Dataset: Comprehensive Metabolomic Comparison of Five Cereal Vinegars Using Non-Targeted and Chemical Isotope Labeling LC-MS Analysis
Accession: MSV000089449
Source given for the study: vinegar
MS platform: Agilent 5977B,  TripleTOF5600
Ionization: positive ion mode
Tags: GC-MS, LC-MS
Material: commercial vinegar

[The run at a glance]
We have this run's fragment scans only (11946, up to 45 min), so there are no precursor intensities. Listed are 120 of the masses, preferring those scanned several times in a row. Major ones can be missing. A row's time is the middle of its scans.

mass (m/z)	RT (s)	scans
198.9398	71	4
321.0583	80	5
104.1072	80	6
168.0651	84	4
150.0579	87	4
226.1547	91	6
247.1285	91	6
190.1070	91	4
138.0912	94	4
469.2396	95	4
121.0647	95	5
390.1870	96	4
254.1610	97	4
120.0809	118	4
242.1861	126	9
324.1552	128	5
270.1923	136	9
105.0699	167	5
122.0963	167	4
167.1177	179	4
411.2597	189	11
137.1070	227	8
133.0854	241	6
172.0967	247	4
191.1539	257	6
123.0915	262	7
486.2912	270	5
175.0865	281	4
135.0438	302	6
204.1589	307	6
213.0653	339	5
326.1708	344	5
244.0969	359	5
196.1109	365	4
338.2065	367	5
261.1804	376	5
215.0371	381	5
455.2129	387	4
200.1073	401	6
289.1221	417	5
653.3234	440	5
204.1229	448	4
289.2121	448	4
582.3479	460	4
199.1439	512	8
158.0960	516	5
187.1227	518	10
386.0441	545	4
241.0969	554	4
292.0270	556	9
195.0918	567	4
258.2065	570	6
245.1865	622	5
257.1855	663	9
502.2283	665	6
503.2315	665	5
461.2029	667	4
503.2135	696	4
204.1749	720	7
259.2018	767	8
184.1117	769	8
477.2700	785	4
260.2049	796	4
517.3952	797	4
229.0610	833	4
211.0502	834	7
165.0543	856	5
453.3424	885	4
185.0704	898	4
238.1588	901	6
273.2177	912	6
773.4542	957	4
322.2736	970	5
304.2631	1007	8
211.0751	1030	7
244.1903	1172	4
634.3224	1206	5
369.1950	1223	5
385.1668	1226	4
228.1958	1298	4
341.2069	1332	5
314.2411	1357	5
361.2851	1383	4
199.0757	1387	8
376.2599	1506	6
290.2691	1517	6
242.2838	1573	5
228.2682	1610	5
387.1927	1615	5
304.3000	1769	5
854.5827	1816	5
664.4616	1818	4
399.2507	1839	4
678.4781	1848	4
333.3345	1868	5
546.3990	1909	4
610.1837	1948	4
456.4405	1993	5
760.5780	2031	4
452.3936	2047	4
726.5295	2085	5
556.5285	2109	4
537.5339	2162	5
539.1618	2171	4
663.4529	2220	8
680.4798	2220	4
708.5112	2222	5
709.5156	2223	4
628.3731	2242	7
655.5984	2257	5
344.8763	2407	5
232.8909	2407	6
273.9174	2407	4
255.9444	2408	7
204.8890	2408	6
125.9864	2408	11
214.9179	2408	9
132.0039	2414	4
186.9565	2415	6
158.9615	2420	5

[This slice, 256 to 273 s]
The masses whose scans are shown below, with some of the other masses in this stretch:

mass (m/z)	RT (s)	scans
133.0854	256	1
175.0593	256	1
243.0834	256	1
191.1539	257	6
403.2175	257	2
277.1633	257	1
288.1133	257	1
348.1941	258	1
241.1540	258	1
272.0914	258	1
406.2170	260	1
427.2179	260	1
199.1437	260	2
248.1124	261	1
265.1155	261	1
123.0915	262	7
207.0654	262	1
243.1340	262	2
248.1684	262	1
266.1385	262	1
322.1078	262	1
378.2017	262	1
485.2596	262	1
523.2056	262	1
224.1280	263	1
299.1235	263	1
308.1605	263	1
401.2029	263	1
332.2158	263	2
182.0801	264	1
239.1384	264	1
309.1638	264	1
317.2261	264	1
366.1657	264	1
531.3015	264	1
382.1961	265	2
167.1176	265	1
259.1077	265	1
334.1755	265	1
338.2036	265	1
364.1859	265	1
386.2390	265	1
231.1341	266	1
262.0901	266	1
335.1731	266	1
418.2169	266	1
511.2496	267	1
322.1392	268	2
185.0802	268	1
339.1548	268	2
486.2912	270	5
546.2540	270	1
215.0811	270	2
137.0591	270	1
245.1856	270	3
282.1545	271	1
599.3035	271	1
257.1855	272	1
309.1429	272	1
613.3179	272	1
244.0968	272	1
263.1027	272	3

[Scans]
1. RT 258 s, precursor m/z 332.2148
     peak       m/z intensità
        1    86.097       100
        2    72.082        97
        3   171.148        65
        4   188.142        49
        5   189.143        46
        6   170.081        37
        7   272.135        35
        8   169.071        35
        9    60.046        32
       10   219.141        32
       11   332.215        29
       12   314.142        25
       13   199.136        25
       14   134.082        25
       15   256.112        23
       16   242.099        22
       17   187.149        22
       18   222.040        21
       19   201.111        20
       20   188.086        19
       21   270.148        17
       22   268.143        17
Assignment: Tentative composition C15H30N3O5+. A better scan would help confirm this.
Structure candidates for C15H29N3O5 [M+H]+, most likely first:
  0.09 Thr-Leu-Val, CC(C)CC(NC(=O)C(N)C(C)O)C(=O)NC(C(=O)O)C(C)C
  0.06 Thr-Ile-Val, CCC(C)C(NC(=O)C(N)C(C)O)C(=O)NC(C(=O)O)C(C)C
  0.85 none of these
Peak assignments:
  72.082 = C4H10N+
  86.097 = C5H12N+
  134.082 = C5H12NO3+
  170.081 = C8H12NO3+
  187.149 = C14H19+
  199.136 = C14H17N+•
  268.143 = C13H20N2O4+•
  270.148 = C14H22O5+•
  332.215 = precursor

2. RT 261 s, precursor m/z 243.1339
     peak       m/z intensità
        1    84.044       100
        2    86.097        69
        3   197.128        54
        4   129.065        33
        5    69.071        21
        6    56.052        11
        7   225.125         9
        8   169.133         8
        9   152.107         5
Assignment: The ion is C11H19N2O4+. Likely class: Carboxylic acids and derivatives.
Peak assignments:
  69.071 = C5H9+
  84.044 = C4H6NO+
  86.097 = C5H12N+
  129.065 = C5H9N2O2+
  152.107 = C9H14NO+ (loss of C2H5NO3)
  169.133 = C9H17N2O+ (loss of C2H2O3)
  197.128 = C10H17N2O2+ (loss of CH2O2)
  225.125 = C11H17N2O3+ (loss of H2O)

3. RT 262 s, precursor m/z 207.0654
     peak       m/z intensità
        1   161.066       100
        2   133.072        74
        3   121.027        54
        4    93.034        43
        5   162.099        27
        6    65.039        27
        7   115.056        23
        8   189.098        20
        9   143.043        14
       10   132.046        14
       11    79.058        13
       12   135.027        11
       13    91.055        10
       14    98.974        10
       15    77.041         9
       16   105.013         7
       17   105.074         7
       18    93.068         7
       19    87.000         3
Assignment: Tentative composition C11H11O4+. Some main peaks are unassigned, so the spectrum may be mixed.

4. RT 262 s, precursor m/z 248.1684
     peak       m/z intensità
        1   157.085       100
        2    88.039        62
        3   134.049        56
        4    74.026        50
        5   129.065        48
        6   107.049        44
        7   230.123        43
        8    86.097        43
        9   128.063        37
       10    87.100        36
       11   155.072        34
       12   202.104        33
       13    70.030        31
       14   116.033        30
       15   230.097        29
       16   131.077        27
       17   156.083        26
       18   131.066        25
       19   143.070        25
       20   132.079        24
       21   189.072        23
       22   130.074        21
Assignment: By mass alone: 88.039 C3H6NO2+, 86.097 C5H12N+. Often a marker: 86.097 (leucine or isoleucine immonium); isomers are possible.

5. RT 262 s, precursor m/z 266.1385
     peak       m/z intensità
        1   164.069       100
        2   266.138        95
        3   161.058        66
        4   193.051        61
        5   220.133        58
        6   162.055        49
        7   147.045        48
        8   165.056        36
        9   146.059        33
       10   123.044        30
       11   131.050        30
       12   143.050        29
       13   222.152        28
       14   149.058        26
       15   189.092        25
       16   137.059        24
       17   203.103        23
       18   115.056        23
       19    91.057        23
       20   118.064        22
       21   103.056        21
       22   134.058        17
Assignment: The ion is C14H20NO4+.
Peak assignments:
  118.064 = C8H8N+
  123.044 = C7H7O2+
  131.050 = C9H7O+
  137.059 = C8H9O2+
  143.050 = C10H7O+
  147.045 = C9H7O2+
  162.055 = C9H8NO2+
  165.056 = C9H9O3+
  189.092 = C12H13O2+ (loss of C2H7NO2)
  193.051 = C10H9O4+ (loss of C4H11N)
  220.133 = C13H18NO2+ (loss of CH2O2)
  266.138 = precursor

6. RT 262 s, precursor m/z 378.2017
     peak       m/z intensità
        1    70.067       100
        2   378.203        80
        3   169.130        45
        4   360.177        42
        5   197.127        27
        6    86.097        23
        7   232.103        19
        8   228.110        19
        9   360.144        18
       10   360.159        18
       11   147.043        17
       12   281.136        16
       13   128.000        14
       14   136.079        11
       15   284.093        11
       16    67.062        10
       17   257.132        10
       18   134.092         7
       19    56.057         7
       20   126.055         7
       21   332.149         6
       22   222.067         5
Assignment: The ion is C19H28N3O5+. This ion alone may not settle the call.

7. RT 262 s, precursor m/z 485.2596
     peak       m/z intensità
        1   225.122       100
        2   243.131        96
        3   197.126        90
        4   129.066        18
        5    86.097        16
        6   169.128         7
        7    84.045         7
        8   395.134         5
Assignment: The ion is C22H37N4O8+.
Peak assignments:
  84.045 = C4H6NO+
  86.097 = C5H12N+
  129.066 = C5H9N2O2+
  197.126 = C5H17N4O4+
  243.131 = C6H19N4O6+

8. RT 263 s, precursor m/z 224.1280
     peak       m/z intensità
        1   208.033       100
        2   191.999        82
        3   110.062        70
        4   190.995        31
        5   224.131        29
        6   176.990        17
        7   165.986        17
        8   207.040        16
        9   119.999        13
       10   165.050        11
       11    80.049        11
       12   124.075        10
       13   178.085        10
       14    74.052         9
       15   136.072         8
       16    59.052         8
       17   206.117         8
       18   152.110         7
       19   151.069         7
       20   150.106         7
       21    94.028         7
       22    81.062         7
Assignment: Tentative composition C12H18NO3+. Some main peaks are unassigned, so the spectrum may be mixed.

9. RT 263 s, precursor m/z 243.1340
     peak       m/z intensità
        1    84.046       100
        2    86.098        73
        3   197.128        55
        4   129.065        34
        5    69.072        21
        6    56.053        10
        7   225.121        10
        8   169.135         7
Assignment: Ion C11H19N2O4+, likely [M+H]+ of C11H18N2O4; structure open. Likely class: Carboxylic acids and derivatives.
Structure candidates for C11H18N2O4 [M+H]+, most likely first:
  0.04 3-(5-butan-2-yl-3,6-dioxopiperazin-2-yl)propanoic acid, CCC(C)C1NC(=O)C(CCC(=O)O)NC1=O
  0.04 PyroglutamylIsoleucine, CCC(C)C(NC(=O)C1CCC(=O)N1)C(=O)O
  0.04 Pyroglutamylleucine, CC(C)CC(NC(=O)C1CCC(=O)N1)C(=O)O
  0.88 none of these
Peak assignments:
  86.098 = C5H12N+
  129.065 = C5H9N2O2+
  169.135 = C9H17N2O+ (loss of C2H2O3)
  197.128 = C10H17N2O2+ (loss of CH2O2)

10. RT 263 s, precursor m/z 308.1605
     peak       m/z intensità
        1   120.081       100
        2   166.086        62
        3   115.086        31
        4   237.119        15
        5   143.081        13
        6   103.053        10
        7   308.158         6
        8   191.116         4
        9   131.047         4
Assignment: Ion C15H22N3O4+, likely [M+H]+ of C15H21N3O4; structure open.
Peak assignments:
  120.081 = C8H10N+
  143.081 = C6H11N2O2+
  166.086 = C9H12NO2+
  308.158 = precursor

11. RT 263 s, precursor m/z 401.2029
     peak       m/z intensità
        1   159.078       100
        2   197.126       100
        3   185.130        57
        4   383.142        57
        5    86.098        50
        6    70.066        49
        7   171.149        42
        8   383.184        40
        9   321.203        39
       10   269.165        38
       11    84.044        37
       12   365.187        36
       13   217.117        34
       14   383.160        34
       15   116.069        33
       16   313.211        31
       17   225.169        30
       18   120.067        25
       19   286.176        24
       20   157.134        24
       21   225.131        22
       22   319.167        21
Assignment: By mass alone: 120.067 C4H10NO3+, 84.044 C4H6NO+, 70.066 C4H8N+. Often a marker: 84.044 (glutamate or glutamine fragment), 70.066 (proline immonium); isomers are possible.

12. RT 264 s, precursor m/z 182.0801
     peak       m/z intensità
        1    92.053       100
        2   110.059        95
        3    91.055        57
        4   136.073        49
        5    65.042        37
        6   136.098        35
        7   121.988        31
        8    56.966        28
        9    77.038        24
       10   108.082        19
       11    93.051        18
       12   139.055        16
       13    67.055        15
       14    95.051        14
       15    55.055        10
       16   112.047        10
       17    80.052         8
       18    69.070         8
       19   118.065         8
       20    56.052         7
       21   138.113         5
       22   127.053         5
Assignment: Ion C9H12NO3+, likely [M+H]+ of C9H11NO3; structure open. Some main peaks are unassigned, so the spectrum may be mixed.

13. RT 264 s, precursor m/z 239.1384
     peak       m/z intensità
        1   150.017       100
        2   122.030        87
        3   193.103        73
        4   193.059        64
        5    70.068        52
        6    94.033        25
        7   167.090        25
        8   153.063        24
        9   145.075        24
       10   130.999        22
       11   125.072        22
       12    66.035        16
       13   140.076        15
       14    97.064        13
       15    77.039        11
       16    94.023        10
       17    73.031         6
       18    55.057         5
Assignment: By mass alone: 125.072 C6H9N2O+, 77.039 C6H5+, 66.035 C4H4N+.

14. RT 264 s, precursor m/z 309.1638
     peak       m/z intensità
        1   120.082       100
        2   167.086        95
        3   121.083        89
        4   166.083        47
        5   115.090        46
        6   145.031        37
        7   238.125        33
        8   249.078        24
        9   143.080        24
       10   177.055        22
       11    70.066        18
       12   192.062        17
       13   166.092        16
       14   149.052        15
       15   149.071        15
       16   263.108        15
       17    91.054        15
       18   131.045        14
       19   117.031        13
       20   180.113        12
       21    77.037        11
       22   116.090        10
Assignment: The ion is C15H22N3O4+. What was isolated is the M+1 isotope of that ion.

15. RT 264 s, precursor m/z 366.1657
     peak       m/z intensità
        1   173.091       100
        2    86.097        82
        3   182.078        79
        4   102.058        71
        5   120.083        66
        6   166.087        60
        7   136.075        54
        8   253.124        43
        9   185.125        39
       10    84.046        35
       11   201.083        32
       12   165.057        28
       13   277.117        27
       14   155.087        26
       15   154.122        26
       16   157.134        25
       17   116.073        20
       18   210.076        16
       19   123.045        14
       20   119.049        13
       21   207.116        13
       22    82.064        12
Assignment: Tentative composition C17H24N3O6+. The call may need more than this one scan.

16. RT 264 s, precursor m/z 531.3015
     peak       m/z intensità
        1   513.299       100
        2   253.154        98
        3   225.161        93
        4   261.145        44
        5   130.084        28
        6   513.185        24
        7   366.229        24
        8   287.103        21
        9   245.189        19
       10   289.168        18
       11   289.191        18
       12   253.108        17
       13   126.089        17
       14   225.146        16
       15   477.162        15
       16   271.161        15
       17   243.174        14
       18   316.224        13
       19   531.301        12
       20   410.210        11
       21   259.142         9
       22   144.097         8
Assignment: No annotation.

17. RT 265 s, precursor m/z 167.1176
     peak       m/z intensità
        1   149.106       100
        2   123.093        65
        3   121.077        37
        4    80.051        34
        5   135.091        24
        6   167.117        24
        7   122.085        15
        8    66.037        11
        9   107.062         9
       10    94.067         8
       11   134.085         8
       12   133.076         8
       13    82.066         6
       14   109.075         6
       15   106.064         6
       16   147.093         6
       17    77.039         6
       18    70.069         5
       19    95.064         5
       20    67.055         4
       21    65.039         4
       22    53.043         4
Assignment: Ion C9H15N2O+, likely [M+H]+ of C9H14N2O; structure open.

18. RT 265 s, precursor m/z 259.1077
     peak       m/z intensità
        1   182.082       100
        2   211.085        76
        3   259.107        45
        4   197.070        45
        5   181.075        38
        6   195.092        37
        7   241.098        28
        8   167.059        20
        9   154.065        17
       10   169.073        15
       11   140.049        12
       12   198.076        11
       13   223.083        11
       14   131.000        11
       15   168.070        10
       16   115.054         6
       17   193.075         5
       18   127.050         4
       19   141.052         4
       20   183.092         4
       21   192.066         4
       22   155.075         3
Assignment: Ion C14H15N2O3+, likely [M+H]+ of C14H14N2O3; structure open.
Structure candidates for C14H14N2O3 [M+H]+, most likely first:
  0.16 OCC(O)C(O)c1nccc2c1[nH]c1ccccc12 (in silico)
  0.03 OC(O)C(O)Cc1nccc2c1[nH]c1ccccc12 (in silico)
  0.81 none of these
Peak assignments:
  115.054 = C9H7+
  127.050 = C5H7N2O2+
  140.049 = C10H6N+
  154.065 = C11H8N+
  167.059 = C8H9NO3+•
  168.070 = C11H8N2+•
  169.073 = C8H11NO3+•
  181.075 = C12H9N2+ (loss of C2H6O3)
  182.082 = C9H12NO3+ (loss of C5H3N)
  193.075 = C13H9N2+
  195.092 = C13H11N2+ (loss of CH2O2 + H2O)
  197.070 = C12H9N2O+ (loss of C2H6O2)
  241.098 = C14H13N2O2+ (loss of H2O)
  259.107 = precursor

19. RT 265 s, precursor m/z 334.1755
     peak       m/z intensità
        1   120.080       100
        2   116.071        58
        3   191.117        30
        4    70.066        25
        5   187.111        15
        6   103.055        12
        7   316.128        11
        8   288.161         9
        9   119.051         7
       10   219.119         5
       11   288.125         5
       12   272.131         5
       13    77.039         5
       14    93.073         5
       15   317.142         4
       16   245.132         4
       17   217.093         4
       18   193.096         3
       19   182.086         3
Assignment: [M+H]+ of C17H23N3O4; a weak lead is Phe-Ala-Pro, CC(NC(=O)C(N)Cc1ccccc1)C(=O)N1CCCC1C(=O)O or something close to it. Likely class: Polypeptides.
Peak assignments:
  70.066 = C4H8N+
  77.039 = C6H5+
  103.055 = C8H7+
  116.071 = C5H10NO2+
  120.080 = C8H10N+
  187.111 = C13H15O+
  191.117 = C11H15N2O+
  288.125 = C16H18NO4+ (loss of CH6N2)

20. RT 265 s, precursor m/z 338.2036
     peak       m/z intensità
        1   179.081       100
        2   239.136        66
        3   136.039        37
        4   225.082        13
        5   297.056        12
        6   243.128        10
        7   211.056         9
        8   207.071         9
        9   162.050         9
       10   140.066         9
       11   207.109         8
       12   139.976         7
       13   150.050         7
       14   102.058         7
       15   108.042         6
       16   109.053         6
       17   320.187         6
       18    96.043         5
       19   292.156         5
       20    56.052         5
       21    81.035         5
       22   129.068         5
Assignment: Tentative composition C15H29N3NaO4+. This ion alone may not settle the call.
Peak assignments:
  81.035 = C5H5O+
  96.043 = C3H7NNaO+
  108.042 = C4H7NNaO+
  136.039 = C7H6NO2+
  150.050 = C3H8N3O4+
  239.136 = C10H20N2NaO3+ (loss of C5H9NO)

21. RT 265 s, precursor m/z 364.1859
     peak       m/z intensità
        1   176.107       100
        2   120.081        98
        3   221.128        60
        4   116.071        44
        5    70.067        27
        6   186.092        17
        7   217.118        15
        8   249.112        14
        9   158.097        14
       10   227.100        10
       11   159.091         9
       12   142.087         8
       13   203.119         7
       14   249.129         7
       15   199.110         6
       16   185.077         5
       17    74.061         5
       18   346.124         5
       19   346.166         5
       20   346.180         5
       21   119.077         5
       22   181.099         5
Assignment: Likely Phe-Thr-Pro, CC(O)C(NC(=O)C(N)Cc1ccccc1)C(=O)N1CCCC1C(=O)O or a close isomer (C18H25N3O5, [M+H]+). Likely class: Carboxylic acids and derivatives.
Peak assignments:
  74.061 = C3H8NO+
  116.071 = C5H10NO2+
  120.081 = C8H10N+
  142.087 = C7H12NO2+
  158.097 = C11H12N+
  159.091 = C10H11N2+
  176.107 = C11H14NO+
  186.092 = C12H12NO+
  203.119 = C12H15N2O+
  217.118 = C9H17N2O4+
  221.128 = C12H17N2O2+
  249.112 = C14H17O4+

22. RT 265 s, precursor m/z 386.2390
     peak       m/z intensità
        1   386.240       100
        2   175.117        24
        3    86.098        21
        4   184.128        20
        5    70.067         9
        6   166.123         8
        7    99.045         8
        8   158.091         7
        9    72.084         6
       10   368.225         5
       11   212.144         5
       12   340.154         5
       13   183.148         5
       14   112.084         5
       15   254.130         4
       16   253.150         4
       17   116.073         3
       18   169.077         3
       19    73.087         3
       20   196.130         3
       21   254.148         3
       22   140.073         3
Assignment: By mass alone: 99.045 C5H7O2+.

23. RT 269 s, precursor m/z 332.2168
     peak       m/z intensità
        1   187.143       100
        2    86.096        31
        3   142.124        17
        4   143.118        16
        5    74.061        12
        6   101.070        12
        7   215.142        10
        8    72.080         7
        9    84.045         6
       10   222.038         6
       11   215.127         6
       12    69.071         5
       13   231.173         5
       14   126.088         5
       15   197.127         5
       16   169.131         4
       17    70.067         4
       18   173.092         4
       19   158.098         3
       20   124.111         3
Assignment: Ion C15H30N3O5+, likely [M+H]+ of C15H29N3O5; structure open.
Structure candidates for C15H29N3O5 [M+H]+, most likely first:
  0.16 Thr-Leu-Val, CC(C)CC(NC(=O)C(N)C(C)O)C(=O)NC(C(=O)O)C(C)C
  0.11 Thr-Ile-Val, CCC(C)C(NC(=O)C(N)C(C)O)C(=O)NC(C(=O)O)C(C)C
  0.73 none of these
Peak assignments:
  72.080 = C4H10N+
  74.061 = C3H8NO+
  84.045 = C4H6NO+
  86.096 = C5H12N+
  142.124 = C8H16NO+
  143.118 = C7H15N2O+
  187.143 = C9H19N2O2+
  215.127 = C11H19O4+

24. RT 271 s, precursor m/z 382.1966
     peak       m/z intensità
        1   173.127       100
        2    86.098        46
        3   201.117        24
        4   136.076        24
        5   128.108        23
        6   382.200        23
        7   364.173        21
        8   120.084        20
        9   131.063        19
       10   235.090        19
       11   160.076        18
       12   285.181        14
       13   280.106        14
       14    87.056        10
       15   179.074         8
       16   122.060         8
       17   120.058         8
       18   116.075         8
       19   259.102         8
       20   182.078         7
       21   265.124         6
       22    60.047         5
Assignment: The ion is C18H28N3O6+. A better scan would help confirm this.

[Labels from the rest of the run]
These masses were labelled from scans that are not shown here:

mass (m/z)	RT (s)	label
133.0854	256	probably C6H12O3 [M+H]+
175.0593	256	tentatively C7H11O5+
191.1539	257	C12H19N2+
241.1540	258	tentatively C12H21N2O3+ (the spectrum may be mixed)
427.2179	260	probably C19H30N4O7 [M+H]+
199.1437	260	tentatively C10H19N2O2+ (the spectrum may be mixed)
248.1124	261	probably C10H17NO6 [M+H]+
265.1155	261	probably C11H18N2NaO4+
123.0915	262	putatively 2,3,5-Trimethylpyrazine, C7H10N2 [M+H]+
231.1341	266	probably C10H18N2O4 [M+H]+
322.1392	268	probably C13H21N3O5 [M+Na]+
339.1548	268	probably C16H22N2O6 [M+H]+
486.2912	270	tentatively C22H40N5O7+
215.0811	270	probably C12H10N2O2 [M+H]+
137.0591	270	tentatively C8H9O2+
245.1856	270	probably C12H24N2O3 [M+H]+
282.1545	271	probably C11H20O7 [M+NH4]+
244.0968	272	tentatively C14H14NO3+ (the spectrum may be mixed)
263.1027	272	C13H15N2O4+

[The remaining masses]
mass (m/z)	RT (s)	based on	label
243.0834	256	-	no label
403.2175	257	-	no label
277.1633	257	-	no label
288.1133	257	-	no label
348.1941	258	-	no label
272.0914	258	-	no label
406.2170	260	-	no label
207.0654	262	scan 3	tentatively C11H11O4+ (the spectrum may be mixed)
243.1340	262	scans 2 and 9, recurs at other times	probably C11H18N2O4 [M+H]+ (perhaps background, or a peak's tail)
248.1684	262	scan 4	no label
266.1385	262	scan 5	C14H20NO4+
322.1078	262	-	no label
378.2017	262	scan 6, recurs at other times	probably C19H28N3O5+ (perhaps background, or a peak's tail)
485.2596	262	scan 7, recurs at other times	C22H37N4O8+ (perhaps background, or a peak's tail)
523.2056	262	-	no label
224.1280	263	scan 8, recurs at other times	tentatively C12H18NO3+ (the spectrum may be mixed) (perhaps background, or a peak's tail)
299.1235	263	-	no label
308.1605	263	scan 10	probably C15H21N3O4 [M+H]+
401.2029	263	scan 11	no label
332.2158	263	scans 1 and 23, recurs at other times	probably C15H29N3O5 [M+H]+ (perhaps background, or a peak's tail)
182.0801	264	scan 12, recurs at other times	probably C9H11NO3 [M+H]+ (the spectrum may be mixed) (perhaps background, or a peak's tail)
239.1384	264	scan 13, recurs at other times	no label (perhaps background, or a peak's tail)
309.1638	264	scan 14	perhaps an isotope peak of C15H22N3O4+
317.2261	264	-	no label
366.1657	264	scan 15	tentatively C17H24N3O6+
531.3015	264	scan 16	no label
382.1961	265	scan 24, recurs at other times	probably C18H28N3O6+ (perhaps background, or a peak's tail)
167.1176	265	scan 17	probably C9H14N2O [M+H]+
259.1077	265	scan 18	probably C14H14N2O3 [M+H]+
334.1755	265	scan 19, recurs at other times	tentatively Phe-Ala-Pro or an isomer, C17H23N3O4 [M+H]+ (perhaps background, or a peak's tail)
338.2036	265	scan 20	tentatively C15H29N3NaO4+
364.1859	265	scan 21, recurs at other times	likely Phe-Thr-Pro or an isomer, C18H25N3O5 [M+H]+ (perhaps background, or a peak's tail)
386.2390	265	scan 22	no label
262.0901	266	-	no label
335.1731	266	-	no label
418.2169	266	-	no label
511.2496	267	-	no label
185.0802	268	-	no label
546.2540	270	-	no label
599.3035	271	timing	probably [2M+H]+ of the molecule that gives 322.1392 (C13H21N3O5)
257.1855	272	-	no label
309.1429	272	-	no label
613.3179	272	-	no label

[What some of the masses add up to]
- At 268 s, 2 masses probably come from one molecule, C13H21N3O5: 322.1392 [M+Na]+ and 599.3035 [2M+H]+.